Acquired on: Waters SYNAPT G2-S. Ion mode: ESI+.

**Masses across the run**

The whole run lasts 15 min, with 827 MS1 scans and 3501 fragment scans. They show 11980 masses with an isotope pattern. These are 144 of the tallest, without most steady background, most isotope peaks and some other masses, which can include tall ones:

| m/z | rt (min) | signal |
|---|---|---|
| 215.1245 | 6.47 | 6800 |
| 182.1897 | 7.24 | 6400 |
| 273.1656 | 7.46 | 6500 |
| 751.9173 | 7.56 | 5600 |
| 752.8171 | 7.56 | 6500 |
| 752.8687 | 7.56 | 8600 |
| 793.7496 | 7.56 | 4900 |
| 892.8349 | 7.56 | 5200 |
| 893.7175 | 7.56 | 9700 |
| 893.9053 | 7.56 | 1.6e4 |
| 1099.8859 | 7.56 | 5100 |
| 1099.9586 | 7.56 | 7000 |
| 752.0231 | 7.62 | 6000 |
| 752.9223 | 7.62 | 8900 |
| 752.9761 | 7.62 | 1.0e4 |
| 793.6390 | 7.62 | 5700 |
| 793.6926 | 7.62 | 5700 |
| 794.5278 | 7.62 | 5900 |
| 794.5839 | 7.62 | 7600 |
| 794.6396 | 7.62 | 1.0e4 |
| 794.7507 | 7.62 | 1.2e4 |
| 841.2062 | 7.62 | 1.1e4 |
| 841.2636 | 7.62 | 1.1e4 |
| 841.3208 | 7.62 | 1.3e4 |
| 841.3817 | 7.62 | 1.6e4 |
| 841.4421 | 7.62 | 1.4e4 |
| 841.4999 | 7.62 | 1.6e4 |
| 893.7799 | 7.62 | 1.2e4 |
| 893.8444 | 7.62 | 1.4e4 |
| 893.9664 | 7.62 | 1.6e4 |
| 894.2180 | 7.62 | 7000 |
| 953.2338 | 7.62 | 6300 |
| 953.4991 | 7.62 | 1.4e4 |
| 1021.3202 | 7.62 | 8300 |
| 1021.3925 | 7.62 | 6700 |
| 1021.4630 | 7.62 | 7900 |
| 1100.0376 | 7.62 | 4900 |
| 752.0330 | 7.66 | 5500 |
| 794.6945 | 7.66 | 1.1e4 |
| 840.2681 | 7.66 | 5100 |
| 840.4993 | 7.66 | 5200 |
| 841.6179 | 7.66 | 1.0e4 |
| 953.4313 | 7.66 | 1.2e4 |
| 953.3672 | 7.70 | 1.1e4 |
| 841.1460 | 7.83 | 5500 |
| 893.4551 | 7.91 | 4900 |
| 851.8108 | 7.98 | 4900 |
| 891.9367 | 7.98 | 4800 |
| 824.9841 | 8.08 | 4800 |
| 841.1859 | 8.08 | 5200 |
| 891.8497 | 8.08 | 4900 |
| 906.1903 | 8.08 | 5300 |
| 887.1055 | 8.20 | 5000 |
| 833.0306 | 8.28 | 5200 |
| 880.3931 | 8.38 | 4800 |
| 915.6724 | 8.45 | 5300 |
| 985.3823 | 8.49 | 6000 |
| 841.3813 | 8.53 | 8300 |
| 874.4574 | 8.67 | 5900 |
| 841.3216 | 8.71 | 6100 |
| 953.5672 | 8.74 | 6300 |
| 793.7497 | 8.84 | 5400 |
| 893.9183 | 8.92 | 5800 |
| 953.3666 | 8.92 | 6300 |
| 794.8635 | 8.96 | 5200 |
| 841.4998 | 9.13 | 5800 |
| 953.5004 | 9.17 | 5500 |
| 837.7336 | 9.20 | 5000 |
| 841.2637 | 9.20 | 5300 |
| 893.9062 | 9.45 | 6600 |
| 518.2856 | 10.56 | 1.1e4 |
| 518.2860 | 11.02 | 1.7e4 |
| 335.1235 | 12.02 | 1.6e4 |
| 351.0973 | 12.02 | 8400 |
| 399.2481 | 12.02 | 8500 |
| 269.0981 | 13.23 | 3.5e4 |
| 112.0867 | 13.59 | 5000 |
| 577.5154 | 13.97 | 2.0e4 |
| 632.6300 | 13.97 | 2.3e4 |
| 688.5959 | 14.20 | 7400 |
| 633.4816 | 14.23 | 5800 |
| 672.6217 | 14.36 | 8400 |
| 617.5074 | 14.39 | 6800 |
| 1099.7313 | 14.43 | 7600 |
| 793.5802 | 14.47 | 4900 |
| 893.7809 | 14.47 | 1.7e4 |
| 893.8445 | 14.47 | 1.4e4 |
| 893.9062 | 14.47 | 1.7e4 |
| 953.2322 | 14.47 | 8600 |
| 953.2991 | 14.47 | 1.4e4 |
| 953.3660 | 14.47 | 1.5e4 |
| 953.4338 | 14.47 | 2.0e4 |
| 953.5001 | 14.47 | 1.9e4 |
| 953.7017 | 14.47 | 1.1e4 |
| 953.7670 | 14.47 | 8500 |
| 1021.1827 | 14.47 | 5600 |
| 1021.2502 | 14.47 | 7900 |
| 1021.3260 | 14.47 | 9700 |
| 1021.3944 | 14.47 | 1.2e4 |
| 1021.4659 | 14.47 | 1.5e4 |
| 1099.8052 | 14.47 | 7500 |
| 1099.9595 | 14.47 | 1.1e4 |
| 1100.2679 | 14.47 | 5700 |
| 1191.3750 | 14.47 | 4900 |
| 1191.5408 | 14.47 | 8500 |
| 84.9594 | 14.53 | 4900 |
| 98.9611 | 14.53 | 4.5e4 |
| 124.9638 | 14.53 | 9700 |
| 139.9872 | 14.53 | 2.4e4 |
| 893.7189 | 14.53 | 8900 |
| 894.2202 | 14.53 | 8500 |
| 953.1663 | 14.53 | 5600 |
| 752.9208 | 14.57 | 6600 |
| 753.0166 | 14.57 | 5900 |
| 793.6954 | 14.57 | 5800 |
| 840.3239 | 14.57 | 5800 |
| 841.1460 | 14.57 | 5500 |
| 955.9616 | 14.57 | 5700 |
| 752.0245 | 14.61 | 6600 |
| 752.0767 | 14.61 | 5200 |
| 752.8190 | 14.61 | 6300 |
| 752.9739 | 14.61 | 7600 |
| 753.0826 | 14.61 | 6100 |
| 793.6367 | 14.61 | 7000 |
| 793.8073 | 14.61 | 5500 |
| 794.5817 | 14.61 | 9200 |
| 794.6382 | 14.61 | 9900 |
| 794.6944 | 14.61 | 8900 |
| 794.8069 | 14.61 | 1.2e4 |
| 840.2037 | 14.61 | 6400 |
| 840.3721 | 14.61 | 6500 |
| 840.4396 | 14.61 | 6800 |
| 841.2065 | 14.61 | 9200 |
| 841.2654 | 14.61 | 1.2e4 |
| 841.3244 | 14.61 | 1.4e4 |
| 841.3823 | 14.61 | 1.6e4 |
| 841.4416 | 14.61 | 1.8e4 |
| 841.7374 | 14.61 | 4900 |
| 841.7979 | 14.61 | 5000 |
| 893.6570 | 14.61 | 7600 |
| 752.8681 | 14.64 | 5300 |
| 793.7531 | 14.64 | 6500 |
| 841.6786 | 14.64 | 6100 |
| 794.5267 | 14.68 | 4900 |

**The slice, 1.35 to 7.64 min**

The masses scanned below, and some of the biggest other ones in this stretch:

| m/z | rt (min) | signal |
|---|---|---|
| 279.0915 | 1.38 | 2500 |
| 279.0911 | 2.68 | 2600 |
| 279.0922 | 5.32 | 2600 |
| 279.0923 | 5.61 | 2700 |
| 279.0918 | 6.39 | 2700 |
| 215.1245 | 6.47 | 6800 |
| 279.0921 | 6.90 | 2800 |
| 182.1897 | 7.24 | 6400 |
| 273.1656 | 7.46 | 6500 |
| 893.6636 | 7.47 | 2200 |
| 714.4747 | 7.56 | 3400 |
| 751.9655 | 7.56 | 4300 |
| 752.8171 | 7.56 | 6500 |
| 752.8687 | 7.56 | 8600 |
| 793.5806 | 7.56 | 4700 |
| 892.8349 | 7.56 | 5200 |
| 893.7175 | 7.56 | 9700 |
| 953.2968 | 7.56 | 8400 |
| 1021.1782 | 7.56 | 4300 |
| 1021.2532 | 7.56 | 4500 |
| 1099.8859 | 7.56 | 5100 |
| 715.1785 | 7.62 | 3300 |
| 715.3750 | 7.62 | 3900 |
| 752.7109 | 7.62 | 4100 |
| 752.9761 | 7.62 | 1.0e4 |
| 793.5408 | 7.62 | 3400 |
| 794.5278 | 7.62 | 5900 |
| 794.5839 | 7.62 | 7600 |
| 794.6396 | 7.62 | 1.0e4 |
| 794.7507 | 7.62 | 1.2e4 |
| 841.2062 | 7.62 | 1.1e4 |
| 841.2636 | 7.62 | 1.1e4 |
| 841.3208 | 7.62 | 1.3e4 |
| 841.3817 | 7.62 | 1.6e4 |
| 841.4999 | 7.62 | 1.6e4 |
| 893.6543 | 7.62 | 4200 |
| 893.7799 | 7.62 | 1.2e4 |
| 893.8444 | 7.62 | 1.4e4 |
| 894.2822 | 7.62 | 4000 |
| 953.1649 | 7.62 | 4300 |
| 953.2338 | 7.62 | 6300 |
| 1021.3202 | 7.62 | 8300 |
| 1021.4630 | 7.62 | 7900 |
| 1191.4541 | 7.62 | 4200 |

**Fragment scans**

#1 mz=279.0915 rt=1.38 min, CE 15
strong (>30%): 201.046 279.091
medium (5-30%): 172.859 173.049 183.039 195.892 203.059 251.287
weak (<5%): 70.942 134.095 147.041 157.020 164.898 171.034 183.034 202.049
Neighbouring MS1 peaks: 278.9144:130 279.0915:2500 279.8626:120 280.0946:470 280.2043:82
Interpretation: [M+H]+ of C18H15OP, probably Triphenylphosphine oxide, O=P(c1ccccc1)(c1ccccc1)c1ccccc1. Estimated probability 0.71. Likely class: Benzene and substituted derivatives.
Peak assignments: 279.091 C18H16OP+ precursor | 201.046 C12H10OP+ loss of C6H6
Candidates for C18H15OP [M+H]+, with the chance of each: Triphenylphosphine oxide, O=P(c1ccccc1)(c1ccccc1)c1ccccc1 (0.71) | none of these (0.29)

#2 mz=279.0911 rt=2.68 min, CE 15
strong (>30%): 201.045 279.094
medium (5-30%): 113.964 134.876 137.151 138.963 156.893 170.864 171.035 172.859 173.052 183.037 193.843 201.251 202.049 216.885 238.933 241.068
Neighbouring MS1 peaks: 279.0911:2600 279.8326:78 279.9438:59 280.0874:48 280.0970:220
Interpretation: [M+H]+ of C18H15OP, probably Triphenylphosphine oxide, O=P(c1ccccc1)(c1ccccc1)c1ccccc1. Estimated probability 0.84. Likely class: Benzene and substituted derivatives.
Peak assignments: 279.094 C18H16OP+ precursor | 201.045 C12H10OP+ loss of C6H6
Candidates for C18H15OP [M+H]+, with the chance of each: Triphenylphosphine oxide, O=P(c1ccccc1)(c1ccccc1)c1ccccc1 (0.84) | none of these (0.16)

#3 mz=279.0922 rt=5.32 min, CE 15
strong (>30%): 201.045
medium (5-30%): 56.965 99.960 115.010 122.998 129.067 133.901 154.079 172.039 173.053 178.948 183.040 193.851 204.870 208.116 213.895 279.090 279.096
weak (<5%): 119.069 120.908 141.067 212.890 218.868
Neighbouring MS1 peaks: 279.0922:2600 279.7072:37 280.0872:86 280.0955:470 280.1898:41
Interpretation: C18H15OP, seen as [M+H]+; assigned to Triphenylphosphine oxide, O=P(c1ccccc1)(c1ccccc1)c1ccccc1. Estimated probability 0.93.
Peak assignments: 279.090 C18H16OP+ precursor | 201.045 C12H10OP+ loss of C6H6 | 122.998 C6H4OP+
Candidates for C18H15OP [M+H]+, with the chance of each: Triphenylphosphine oxide, O=P(c1ccccc1)(c1ccccc1)c1ccccc1 (0.93) | none of these (0.07)

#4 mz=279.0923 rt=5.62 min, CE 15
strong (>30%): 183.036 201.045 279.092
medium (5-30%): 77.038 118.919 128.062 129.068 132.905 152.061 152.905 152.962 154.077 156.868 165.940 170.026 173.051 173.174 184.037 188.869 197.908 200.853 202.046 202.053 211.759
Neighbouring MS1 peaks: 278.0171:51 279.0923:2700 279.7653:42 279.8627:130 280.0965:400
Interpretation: C18H15OP, seen as [M+H]+; assigned to Triphenylphosphine oxide, O=P(c1ccccc1)(c1ccccc1)c1ccccc1. Estimated probability 0.95. Likely class: Benzene and substituted derivatives.
Peak assignments: 279.092 C18H16OP+ precursor | 201.045 C12H10OP+ loss of C6H6
Candidates for C18H15OP [M+H]+, with the chance of each: Triphenylphosphine oxide, O=P(c1ccccc1)(c1ccccc1)c1ccccc1 (0.95) | none of these (0.05)

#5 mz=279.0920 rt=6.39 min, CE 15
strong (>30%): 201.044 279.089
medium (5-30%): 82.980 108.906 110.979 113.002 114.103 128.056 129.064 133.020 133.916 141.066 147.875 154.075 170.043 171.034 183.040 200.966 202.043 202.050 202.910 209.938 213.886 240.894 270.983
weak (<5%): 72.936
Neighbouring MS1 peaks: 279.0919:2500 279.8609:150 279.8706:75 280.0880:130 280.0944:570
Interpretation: C18H15OP, seen as [M+H]+; assigned to Triphenylphosphine oxide, O=P(c1ccccc1)(c1ccccc1)c1ccccc1. Estimated probability 1.00. Likely class: Benzene and substituted derivatives.
Peak assignments: 279.089 C18H16OP+ precursor | 201.044 C12H10OP+ loss of C6H6
Candidates for C18H15OP [M+H]+, with the chance of each: Triphenylphosphine oxide, O=P(c1ccccc1)(c1ccccc1)c1ccccc1 (1.00) | none of these (0.00)

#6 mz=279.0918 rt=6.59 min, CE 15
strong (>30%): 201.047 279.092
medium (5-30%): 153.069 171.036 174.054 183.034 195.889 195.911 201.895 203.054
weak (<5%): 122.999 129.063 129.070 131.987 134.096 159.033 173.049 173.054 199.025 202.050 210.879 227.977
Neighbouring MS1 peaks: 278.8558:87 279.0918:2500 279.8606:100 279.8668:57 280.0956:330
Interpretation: C18H15OP, seen as [M+H]+; assigned to Triphenylphosphine oxide, O=P(c1ccccc1)(c1ccccc1)c1ccccc1. Estimated probability 0.95.
Peak assignments: 279.092 C18H16OP+ precursor | 201.047 C12H10OP+ loss of C6H6 | 122.999 C6H4OP+
Candidates for C18H15OP [M+H]+, with the chance of each: Triphenylphosphine oxide, O=P(c1ccccc1)(c1ccccc1)c1ccccc1 (0.95) | none of these (0.05)

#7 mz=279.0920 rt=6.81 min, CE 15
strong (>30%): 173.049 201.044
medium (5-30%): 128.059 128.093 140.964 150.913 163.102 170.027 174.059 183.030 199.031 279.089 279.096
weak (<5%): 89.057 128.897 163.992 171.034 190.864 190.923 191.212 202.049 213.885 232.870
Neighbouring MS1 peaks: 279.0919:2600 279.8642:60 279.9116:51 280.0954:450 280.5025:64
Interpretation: C18H15OP, seen as [M+H]+; assigned to Triphenylphosphine oxide, O=P(c1ccccc1)(c1ccccc1)c1ccccc1. Estimated probability 0.95. Likely class: Benzene and substituted derivatives.
Peak assignments: 201.044 C12H10OP+ loss of C6H6 | 199.031 C12H8OP+ loss of C6H8
Candidates for C18H15OP [M+H]+, with the chance of each: Triphenylphosphine oxide, O=P(c1ccccc1)(c1ccccc1)c1ccccc1 (0.95) | none of these (0.05)

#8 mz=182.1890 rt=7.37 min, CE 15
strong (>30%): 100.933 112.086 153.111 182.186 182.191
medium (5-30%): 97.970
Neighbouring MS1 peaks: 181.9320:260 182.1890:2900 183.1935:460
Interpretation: Tentative composition C12H24N+.

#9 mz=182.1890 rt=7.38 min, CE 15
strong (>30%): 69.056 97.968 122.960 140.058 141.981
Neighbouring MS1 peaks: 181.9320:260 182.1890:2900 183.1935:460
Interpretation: Tentative composition C12H24N+. Much of the strong signal is not assigned to this ion.

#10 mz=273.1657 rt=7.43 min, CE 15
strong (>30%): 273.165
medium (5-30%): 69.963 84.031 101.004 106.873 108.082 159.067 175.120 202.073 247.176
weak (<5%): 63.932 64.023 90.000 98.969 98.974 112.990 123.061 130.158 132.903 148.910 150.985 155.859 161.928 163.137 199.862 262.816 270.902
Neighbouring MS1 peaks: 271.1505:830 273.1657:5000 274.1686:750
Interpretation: Unknown.

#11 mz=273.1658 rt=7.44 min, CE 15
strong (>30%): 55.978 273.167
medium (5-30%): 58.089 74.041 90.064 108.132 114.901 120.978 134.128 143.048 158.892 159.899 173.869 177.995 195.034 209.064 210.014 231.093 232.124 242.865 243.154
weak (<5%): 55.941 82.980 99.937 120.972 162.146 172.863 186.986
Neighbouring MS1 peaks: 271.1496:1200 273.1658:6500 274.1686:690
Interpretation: Losses from the precursor: CH2O to 243.154.

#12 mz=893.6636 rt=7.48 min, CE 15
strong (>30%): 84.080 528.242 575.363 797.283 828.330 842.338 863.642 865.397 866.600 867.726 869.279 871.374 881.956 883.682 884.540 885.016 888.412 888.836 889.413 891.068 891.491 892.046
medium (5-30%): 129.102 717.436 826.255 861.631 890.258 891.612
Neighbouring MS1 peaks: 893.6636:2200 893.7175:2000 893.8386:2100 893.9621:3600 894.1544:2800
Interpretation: Not annotated. The spectrum may be mixed.

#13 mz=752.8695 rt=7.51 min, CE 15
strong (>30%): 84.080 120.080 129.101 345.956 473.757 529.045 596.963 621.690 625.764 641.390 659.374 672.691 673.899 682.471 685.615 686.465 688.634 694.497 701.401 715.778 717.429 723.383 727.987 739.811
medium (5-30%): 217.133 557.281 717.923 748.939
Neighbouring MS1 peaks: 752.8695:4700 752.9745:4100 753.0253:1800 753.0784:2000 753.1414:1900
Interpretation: Not annotated. The spectrum may be mixed.

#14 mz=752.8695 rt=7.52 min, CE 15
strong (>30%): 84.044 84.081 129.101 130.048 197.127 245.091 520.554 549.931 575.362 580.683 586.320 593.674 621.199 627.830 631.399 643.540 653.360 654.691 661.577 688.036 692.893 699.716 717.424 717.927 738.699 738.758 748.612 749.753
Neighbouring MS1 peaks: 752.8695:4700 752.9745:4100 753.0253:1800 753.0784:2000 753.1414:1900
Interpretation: No annotation. The spectrum may be mixed.

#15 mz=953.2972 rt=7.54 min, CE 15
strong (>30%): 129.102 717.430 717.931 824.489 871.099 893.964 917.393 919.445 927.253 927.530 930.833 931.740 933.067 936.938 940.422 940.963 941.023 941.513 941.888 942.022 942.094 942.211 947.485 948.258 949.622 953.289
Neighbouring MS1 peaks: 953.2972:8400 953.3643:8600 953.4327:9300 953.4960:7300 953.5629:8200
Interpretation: Reads as multiply charged ion. Another ion of the same compound would help confirm this. Estimated probability 0.90. The spectrum may be mixed.

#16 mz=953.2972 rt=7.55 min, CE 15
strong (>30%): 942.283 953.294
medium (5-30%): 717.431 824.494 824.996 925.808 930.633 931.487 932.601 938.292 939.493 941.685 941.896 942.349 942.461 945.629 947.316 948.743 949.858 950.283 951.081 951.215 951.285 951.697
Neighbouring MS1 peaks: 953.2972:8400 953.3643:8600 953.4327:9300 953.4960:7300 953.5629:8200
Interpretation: Reads as multiply charged ion. Another ion of the same compound would help confirm this. Estimated probability 0.90. The spectrum may be mixed.

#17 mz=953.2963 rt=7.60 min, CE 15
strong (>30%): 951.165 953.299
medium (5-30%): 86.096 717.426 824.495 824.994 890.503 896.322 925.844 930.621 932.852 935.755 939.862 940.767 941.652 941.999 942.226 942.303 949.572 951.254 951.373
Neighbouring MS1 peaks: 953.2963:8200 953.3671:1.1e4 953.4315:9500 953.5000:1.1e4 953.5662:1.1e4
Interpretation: Reads as multiply charged ion. Another ion of the same compound would help confirm this. Estimated probability 0.90. The spectrum may be mixed.

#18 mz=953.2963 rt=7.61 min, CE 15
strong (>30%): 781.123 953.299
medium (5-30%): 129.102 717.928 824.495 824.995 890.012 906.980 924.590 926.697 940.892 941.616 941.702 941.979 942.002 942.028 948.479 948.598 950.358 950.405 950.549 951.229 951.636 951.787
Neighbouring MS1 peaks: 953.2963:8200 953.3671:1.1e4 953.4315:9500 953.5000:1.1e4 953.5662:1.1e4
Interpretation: Reads as multiply charged ion. Another ion of the same compound would help confirm this. Estimated probability 0.90. The spectrum may be mixed.

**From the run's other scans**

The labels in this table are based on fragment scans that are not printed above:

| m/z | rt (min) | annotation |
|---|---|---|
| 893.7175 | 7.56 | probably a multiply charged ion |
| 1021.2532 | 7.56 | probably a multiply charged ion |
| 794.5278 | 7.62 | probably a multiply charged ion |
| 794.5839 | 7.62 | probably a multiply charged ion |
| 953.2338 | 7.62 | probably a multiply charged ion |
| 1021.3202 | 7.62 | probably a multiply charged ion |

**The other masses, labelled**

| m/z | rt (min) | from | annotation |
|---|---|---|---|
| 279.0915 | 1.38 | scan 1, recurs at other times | likely Triphenylphosphine oxide, C18H15OP [M+H]+, usually a lab contaminant (perhaps background, or a peak's tail) |
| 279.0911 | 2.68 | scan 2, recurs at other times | likely Triphenylphosphine oxide, C18H15OP [M+H]+, usually a lab contaminant (perhaps background, or a peak's tail) |
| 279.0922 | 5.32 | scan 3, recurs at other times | Triphenylphosphine oxide, C18H15OP [M+H]+, usually a lab contaminant (perhaps background, or a peak's tail) |
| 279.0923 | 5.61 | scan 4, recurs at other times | Triphenylphosphine oxide, C18H15OP [M+H]+, usually a lab contaminant (perhaps background, or a peak's tail) |
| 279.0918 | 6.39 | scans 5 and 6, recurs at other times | Triphenylphosphine oxide, C18H15OP [M+H]+, usually a lab contaminant (perhaps background, or a peak's tail) |
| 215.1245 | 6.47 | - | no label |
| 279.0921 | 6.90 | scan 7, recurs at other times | Triphenylphosphine oxide, C18H15OP [M+H]+, usually a lab contaminant (perhaps background, or a peak's tail) |
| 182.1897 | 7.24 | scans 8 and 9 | tentatively C12H24N+ |
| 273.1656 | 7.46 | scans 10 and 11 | no label |
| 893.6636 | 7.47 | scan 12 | no label |
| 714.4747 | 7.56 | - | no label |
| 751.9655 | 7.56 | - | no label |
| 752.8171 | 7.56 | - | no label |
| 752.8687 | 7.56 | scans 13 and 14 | no label |
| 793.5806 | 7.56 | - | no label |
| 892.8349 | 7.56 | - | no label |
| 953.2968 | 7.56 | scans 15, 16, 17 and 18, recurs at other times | probably a multiply charged ion (perhaps background, or a peak's tail) |
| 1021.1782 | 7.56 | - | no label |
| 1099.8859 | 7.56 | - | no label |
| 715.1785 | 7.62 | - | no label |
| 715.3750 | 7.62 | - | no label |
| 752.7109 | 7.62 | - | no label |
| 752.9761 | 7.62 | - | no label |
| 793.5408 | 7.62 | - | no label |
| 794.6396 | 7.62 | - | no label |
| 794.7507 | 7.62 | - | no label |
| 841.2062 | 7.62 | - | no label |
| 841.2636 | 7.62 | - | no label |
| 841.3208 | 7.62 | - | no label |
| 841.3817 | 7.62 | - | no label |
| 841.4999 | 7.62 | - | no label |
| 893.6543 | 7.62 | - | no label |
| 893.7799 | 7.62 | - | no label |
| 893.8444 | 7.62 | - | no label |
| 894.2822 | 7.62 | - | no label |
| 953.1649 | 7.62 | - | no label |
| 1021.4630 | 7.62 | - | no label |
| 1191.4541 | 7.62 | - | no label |